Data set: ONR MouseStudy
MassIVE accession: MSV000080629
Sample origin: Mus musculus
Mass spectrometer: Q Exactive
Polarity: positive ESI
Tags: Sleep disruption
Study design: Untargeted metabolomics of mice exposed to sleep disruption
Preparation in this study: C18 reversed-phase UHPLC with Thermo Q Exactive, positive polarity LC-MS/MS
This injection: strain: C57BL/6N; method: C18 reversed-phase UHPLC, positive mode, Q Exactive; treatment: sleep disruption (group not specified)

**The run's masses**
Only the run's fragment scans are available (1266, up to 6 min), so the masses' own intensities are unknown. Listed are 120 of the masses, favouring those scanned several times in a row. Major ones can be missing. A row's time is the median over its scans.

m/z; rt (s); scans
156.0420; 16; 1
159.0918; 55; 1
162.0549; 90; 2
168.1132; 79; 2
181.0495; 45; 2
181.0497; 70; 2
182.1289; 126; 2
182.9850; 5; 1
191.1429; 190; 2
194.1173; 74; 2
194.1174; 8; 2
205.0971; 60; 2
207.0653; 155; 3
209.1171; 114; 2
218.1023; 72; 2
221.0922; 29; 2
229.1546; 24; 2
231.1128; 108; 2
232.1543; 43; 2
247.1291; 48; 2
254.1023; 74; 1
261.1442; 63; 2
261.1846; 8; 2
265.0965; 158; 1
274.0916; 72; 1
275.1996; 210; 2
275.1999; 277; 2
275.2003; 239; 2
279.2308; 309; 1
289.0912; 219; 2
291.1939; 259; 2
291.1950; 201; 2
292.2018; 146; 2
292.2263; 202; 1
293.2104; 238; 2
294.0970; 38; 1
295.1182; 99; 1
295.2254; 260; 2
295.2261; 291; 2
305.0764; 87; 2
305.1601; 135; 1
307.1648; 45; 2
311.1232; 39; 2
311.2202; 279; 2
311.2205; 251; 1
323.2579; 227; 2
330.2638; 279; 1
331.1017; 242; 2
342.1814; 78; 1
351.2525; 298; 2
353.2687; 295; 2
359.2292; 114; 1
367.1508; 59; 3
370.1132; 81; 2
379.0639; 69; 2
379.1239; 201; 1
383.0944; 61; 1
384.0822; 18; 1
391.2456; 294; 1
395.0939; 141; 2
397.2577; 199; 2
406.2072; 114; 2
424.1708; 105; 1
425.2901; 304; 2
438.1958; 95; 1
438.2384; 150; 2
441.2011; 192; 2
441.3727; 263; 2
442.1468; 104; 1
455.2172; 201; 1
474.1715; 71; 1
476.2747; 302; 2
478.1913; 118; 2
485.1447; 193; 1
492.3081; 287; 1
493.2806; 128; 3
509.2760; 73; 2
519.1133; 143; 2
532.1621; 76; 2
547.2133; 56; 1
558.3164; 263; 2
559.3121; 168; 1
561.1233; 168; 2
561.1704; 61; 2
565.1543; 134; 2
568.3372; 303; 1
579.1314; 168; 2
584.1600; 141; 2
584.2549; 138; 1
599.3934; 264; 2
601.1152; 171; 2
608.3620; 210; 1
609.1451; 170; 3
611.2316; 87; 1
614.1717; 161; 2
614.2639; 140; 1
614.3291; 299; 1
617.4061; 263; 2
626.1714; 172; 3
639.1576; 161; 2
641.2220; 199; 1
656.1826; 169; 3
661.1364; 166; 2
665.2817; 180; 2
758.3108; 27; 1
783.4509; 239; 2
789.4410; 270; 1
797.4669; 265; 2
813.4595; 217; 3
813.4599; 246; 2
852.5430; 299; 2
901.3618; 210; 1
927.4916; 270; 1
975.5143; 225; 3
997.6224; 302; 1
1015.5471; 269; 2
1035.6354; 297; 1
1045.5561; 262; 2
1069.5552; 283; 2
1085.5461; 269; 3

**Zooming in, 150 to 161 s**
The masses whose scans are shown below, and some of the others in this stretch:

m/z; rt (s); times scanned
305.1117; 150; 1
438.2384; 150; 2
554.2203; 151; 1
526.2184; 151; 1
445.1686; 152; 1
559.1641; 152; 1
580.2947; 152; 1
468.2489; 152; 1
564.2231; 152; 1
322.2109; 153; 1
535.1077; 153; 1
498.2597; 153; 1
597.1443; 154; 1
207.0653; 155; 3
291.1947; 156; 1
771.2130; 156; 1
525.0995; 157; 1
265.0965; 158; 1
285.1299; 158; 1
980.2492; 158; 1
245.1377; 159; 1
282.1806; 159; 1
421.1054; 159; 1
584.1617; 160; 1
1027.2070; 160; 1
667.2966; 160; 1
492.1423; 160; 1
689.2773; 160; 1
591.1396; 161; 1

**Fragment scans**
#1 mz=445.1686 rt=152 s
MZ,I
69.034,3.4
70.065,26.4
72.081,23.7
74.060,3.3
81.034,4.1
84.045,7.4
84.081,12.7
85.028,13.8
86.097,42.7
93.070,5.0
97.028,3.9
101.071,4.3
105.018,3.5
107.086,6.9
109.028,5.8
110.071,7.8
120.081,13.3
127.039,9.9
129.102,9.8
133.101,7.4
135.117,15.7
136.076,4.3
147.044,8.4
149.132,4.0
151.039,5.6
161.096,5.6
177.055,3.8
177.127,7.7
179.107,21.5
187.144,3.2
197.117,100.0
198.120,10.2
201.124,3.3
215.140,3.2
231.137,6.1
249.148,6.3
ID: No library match. No confident formula. Small ions: 135.117 C10H15+, 133.101 C10H13+, 120.081 C8H10N+, 107.086 C8H11+, 93.070 C7H9+, 86.097 C5H12N+, 85.028 C4H5O2+, 84.081 C5H10N+, 84.045 C4H6NO+, 72.081 C4H10N+, 70.065 C4H8N+.

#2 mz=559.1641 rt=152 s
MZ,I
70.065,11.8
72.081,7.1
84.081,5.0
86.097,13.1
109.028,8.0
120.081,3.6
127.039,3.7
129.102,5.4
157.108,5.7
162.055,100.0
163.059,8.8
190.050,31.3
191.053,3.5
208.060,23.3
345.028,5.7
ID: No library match. No confident formula. Small ions: 86.097 C5H12N+, 72.081 C4H10N+, 70.065 C4H8N+.

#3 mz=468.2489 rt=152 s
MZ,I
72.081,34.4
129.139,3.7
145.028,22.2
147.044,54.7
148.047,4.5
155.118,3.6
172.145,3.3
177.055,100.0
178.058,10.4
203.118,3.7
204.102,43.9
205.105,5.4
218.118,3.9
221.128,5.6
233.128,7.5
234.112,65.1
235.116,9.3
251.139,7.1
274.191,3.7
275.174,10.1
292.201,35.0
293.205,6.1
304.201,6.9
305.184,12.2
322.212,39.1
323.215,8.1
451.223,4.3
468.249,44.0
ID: Tentatively COc1cc(C=CC(=O)NCCCCN(CCCN)C(=O)C=Cc2ccc(O)cc2)ccc1O or a related isomer (C26H33N3O5, [M+H]+). Likely class: Cinnamic acids and derivatives.
Fragment ions:
72.081 C4H10N+
145.028 C9H5O2+
147.044 C9H7O2+
177.055 C10H9O3+
204.102 C12H14NO2+
221.128 C12H17N2O2+
233.128 C13H17N2O2+
234.112 C13H16NO3+
251.139 C13H19N2O3+
275.174 C16H23N2O2+
292.201 C16H26N3O2+
304.201 C17H26N3O2+
305.184 C17H25N2O3+
322.212 C17H28N3O3+
451.223 C26H31N2O5+
468.249 precursor
Ranked candidates for C26H33N3O5 [M+H]+:
0.12 COc1cc(C=CC(=O)NCCCCN(CCCN)C(=O)C=Cc2ccc(O)cc2)ccc1O
0.11 COc1cc(C=CC(=O)NCCCCNCCCNC(=O)C=Cc2ccc(O)cc2)ccc1O
0.10 COc1cc(C=CC(=O)N(CCCCN)CCCNC(=O)C=Cc2ccc(O)cc2)ccc1O
0.05 COc1cc(C=CC(=O)NCCCNCCCCNC(=O)C=Cc2ccc(O)cc2)ccc1O
0.62 other

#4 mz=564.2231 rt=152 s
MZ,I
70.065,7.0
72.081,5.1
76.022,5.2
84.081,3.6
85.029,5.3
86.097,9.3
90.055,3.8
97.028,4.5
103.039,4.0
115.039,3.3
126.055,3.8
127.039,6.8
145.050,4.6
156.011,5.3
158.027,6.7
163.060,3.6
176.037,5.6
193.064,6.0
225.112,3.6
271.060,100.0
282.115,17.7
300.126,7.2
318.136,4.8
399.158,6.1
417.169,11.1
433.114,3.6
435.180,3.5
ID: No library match. No confident formula. Small ions: 86.097 C5H12N+, 85.029 C4H5O2+, 72.081 C4H10N+, 70.065 C4H8N+.

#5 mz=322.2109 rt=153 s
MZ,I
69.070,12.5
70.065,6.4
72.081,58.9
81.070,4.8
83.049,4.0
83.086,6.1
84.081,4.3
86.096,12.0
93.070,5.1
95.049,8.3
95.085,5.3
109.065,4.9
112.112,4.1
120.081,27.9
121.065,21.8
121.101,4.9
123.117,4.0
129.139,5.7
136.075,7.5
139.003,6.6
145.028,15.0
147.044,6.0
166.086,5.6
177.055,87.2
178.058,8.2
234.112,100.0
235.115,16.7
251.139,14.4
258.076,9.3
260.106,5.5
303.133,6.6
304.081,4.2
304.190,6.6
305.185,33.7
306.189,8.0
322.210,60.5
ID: The ion is C17H28N3O3+.
Fragment ions:
69.070 C5H9+
70.065 C4H8N+
72.081 C4H10N+
81.070 C6H9+
83.049 C5H7O+
83.086 C6H11+
84.081 C5H10N+
86.096 C5H12N+
93.070 C7H9+
95.049 C6H7O+
95.085 C7H11+
109.065 C7H9O+
112.112 C7H14N+
120.081 C8H10N+
121.065 C8H9O+
121.101 C9H13+
123.117 C9H15+
129.139 C7H17N2+
136.075 C8H10NO+
145.028 C9H5O2+
147.044 C9H7O2+
166.086 C9H12NO2+
177.055 C10H9O3+
234.112 C13H16NO3+
251.139 C13H19N2O3+
305.185 C17H25N2O3+
322.210 precursor

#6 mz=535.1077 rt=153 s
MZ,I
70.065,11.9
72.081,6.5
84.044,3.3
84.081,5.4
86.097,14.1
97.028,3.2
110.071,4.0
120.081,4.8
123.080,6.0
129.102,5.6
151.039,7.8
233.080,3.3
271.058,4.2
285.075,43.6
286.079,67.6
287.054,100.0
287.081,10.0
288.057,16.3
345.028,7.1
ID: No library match. No confident formula. Small ions: 86.097 C5H12N+, 84.081 C5H10N+, 72.081 C4H10N+, 70.065 C4H8N+.

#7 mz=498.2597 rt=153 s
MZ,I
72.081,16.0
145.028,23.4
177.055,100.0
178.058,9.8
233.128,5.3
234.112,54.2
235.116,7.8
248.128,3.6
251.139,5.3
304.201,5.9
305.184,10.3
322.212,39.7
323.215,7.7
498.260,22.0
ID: C27H35N3O6, seen as [M+H]+. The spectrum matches Di-feruloyl-spermidine, COc1cc(C=CC(=O)NCCCCNCCCNC(=O)C=Cc2ccc(O)c(OC)c2)ccc1O (MSI level 2).
Fragment ions:
145.028 C9H5O2+
177.055 C10H9O3+ feruloyl acylium
234.112 C13H16NO3+
322.212 C17H28N3O3+
498.260 precursor

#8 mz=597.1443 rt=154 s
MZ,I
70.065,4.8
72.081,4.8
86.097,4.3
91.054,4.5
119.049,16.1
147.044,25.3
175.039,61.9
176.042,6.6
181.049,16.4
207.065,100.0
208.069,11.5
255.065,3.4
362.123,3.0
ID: Ion formula probably C26H29O16+. Likely class: Organooxygen compounds.
Fragment ions:
91.054 C7H7+
119.049 C8H7O+
147.044 C9H7O2+
175.039 C10H7O3+
181.049 C9H9O4+
207.065 C11H11O4+

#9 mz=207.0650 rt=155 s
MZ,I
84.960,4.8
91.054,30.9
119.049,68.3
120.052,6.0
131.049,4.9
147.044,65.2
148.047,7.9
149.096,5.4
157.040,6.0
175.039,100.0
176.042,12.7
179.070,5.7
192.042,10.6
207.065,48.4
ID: The ion is C11H11O4+. Likely class: Cinnamic acids and derivatives.
Fragment ions:
91.054 C7H7+
119.049 C8H7O+
131.049 C9H7O+
147.044 C9H7O2+
175.039 C10H7O3+
179.070 C10H11O3+
192.042 C10H8O4+•
207.065 precursor

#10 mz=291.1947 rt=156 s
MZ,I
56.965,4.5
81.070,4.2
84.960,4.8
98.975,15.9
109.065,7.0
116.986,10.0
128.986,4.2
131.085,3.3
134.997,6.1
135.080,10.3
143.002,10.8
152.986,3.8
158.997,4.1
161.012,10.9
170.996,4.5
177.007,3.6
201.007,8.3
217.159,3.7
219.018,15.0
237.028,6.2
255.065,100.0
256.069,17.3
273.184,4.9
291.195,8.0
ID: Ion formula probably C18H27O3+. A better scan would help confirm this. Some main peaks are unassigned, so the spectrum may be mixed.

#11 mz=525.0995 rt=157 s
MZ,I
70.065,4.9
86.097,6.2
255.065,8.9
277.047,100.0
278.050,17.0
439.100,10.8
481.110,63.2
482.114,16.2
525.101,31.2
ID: Likely Malonyldaidzin, O=C(O)CC(=O)OCC1OC(Oc2ccc3c(=O)c(-c4ccc(O)cc4)coc3c2)C(O)C(O)C1O or a close isomer (C24H22O12, [M+Na]+).
Fragment ions:
255.065 C15H11O4+
277.047 C15H10NaO4+
439.100 C21H20NaO9+
481.110 C23H22NaO10+
525.101 precursor
Ranked candidates for C24H22O12 [M+Na]+:
0.43 Malonyldaidzin, O=C(O)CC(=O)OCC1OC(Oc2ccc3c(=O)c(-c4ccc(O)cc4)coc3c2)C(O)C(O)C1O
0.07 O=C(O)CC(=O)OCC1OC(Oc2cc(O)c3c(=O)c(-c4ccccc4)coc3c2)C(O)C(O)C1O
0.50 other

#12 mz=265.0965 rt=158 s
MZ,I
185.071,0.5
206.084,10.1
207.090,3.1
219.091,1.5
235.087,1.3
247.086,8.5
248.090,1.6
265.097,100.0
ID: [M+H]+ of C16H12N2O2, probably Perlolyrine, OCc1ccc(-c2nccc3c2[nH]c2ccccc23)o1.
Fragment ions:
185.071 C11H9N2O+
206.084 C14H10N2+•
207.090 C14H11N2+
219.091 C15H11N2+
235.087 C15H11N2O+
247.086 C16H11N2O+
265.097 precursor
Ranked candidates for C16H12N2O2 [M+H]+:
0.74 Perlolyrine, OCc1ccc(-c2nccc3c2[nH]c2ccccc23)o1
0.26 other

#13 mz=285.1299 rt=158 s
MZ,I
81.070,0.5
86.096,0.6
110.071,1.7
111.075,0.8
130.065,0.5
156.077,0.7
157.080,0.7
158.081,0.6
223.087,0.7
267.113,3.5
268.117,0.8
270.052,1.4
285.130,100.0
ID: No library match. No confident formula. Small ions: 81.070 C6H9+.

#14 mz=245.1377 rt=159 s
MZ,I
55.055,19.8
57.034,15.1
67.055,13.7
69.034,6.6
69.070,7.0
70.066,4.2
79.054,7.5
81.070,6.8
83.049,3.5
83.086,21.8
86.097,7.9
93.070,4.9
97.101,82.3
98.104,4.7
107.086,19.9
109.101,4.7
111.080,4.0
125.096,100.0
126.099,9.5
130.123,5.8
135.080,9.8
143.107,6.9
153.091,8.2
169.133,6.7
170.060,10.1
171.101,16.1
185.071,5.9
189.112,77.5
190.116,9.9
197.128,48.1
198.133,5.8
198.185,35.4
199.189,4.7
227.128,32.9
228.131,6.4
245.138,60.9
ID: Ion C12H21O5+, likely [M+H]+ of C12H20O5; structure open.
Fragment ions:
55.055 C4H7+
57.034 C3H5O+
67.055 C5H7+
69.034 C4H5O+
69.070 C5H9+
79.054 C6H7+
81.070 C6H9+
83.086 C6H11+
93.070 C7H9+
97.101 C7H13+
107.086 C8H11+
109.101 C8H13+
111.080 C7H11O+
125.096 C8H13O+
135.080 C9H11O+
143.107 C8H15O2+
153.091 C9H13O2+
171.101 C9H15O3+
189.112 C9H17O4+
227.128 C12H19O4+
245.138 precursor

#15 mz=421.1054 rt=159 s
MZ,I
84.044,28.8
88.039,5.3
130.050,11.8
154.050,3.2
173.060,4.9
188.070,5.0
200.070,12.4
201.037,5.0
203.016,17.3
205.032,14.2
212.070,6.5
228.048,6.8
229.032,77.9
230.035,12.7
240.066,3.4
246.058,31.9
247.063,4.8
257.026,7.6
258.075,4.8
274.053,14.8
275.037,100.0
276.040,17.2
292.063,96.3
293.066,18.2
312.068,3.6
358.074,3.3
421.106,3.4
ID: Ion C19H21N2O7S+, likely [M+H]+ of C19H20N2O7S; structure open. Likely class: Carboxylic acids and derivatives.
Fragment ions:
84.044 C4H6NO+
88.039 C3H6NO2+
130.050 C5H8NO3+
173.060 C11H9O2+
188.070 C11H10NO2+
200.070 C12H10NO2+
201.037 C12H9OS+
203.016 C11H7O2S+
205.032 C11H9O2S+
212.070 C13H10NO2+
228.048 C13H10NOS+
229.032 C13H9O2S+
246.058 C13H12NO2S+
257.026 C14H9O3S+
258.075 C14H12NO4+
274.053 C14H12NO3S+
275.037 C14H11O4S+
292.063 C14H14NO4S+
421.106 precursor
Ranked candidates for C19H20N2O7S [M+H]+:
0.15 CC1=C(SCC(NC(=O)CCC(N)C(=O)O)C(=O)O)C(=O)c2ccccc2C1=O (in silico)
0.03 NC(CCC(=O)SCC(N=Cc1cc(O)c2ccccc2c1O)C(=O)O)C(=O)O (in silico)
0.03 NC(CCC(=O)NC(CSCC1=CC(=O)c2ccccc2C1=O)C(=O)O)C(=O)O (in silico)
0.79 other

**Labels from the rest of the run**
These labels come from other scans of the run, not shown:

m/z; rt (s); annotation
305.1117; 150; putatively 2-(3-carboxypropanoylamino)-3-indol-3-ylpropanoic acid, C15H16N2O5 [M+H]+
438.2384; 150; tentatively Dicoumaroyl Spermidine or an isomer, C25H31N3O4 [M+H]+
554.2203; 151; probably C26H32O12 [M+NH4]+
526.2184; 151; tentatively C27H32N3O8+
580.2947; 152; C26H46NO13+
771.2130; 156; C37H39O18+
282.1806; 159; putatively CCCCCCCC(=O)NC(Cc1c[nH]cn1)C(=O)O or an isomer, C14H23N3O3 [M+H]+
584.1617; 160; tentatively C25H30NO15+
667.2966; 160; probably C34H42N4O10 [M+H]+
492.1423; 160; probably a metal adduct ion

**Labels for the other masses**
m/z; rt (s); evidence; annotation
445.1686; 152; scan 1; unlabelled
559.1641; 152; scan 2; unlabelled
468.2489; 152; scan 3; tentatively COc1cc(C=CC(=O)NCCCCN(CCCN)C(=O)C=Cc2ccc(O)cc2)ccc1O or an isomer, C26H33N3O5 [M+H]+
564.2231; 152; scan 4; unlabelled
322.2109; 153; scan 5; C17H28N3O3+
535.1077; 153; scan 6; unlabelled
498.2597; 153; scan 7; putatively Di-feruloyl-spermidine, C27H35N3O6 [M+H]+
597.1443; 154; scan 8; tentatively C26H29O16+
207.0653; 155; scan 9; C11H11O4+
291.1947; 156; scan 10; tentatively C18H27O3+ (the spectrum may be mixed)
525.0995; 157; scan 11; likely Malonyldaidzin or an isomer, C24H22O12 [M+Na]+
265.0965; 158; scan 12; likely Perlolyrine, C16H12N2O2 [M+H]+
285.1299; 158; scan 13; unlabelled
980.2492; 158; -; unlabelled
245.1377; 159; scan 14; probably C12H20O5 [M+H]+
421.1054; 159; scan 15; probably C19H20N2O7S [M+H]+
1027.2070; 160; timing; probably [2M+Na]+ of the molecule that gives 525.0995 (likely Malonyldaidzin or an isomer)
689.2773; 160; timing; probably [M+Na]+ of the molecule that gives 667.2966 (C34H42N4O10)
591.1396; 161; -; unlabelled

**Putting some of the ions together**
- At 157 s, 2 masses probably come from one molecule, likely Malonyldaidzin or an isomer (C24H22O12): 525.0995 [M+Na]+ and 1027.2070 [2M+Na]+.
- At 160 s, 2 masses probably come from one molecule, C34H42N4O10: 667.2966 [M+H]+ and 689.2773 [M+Na]+.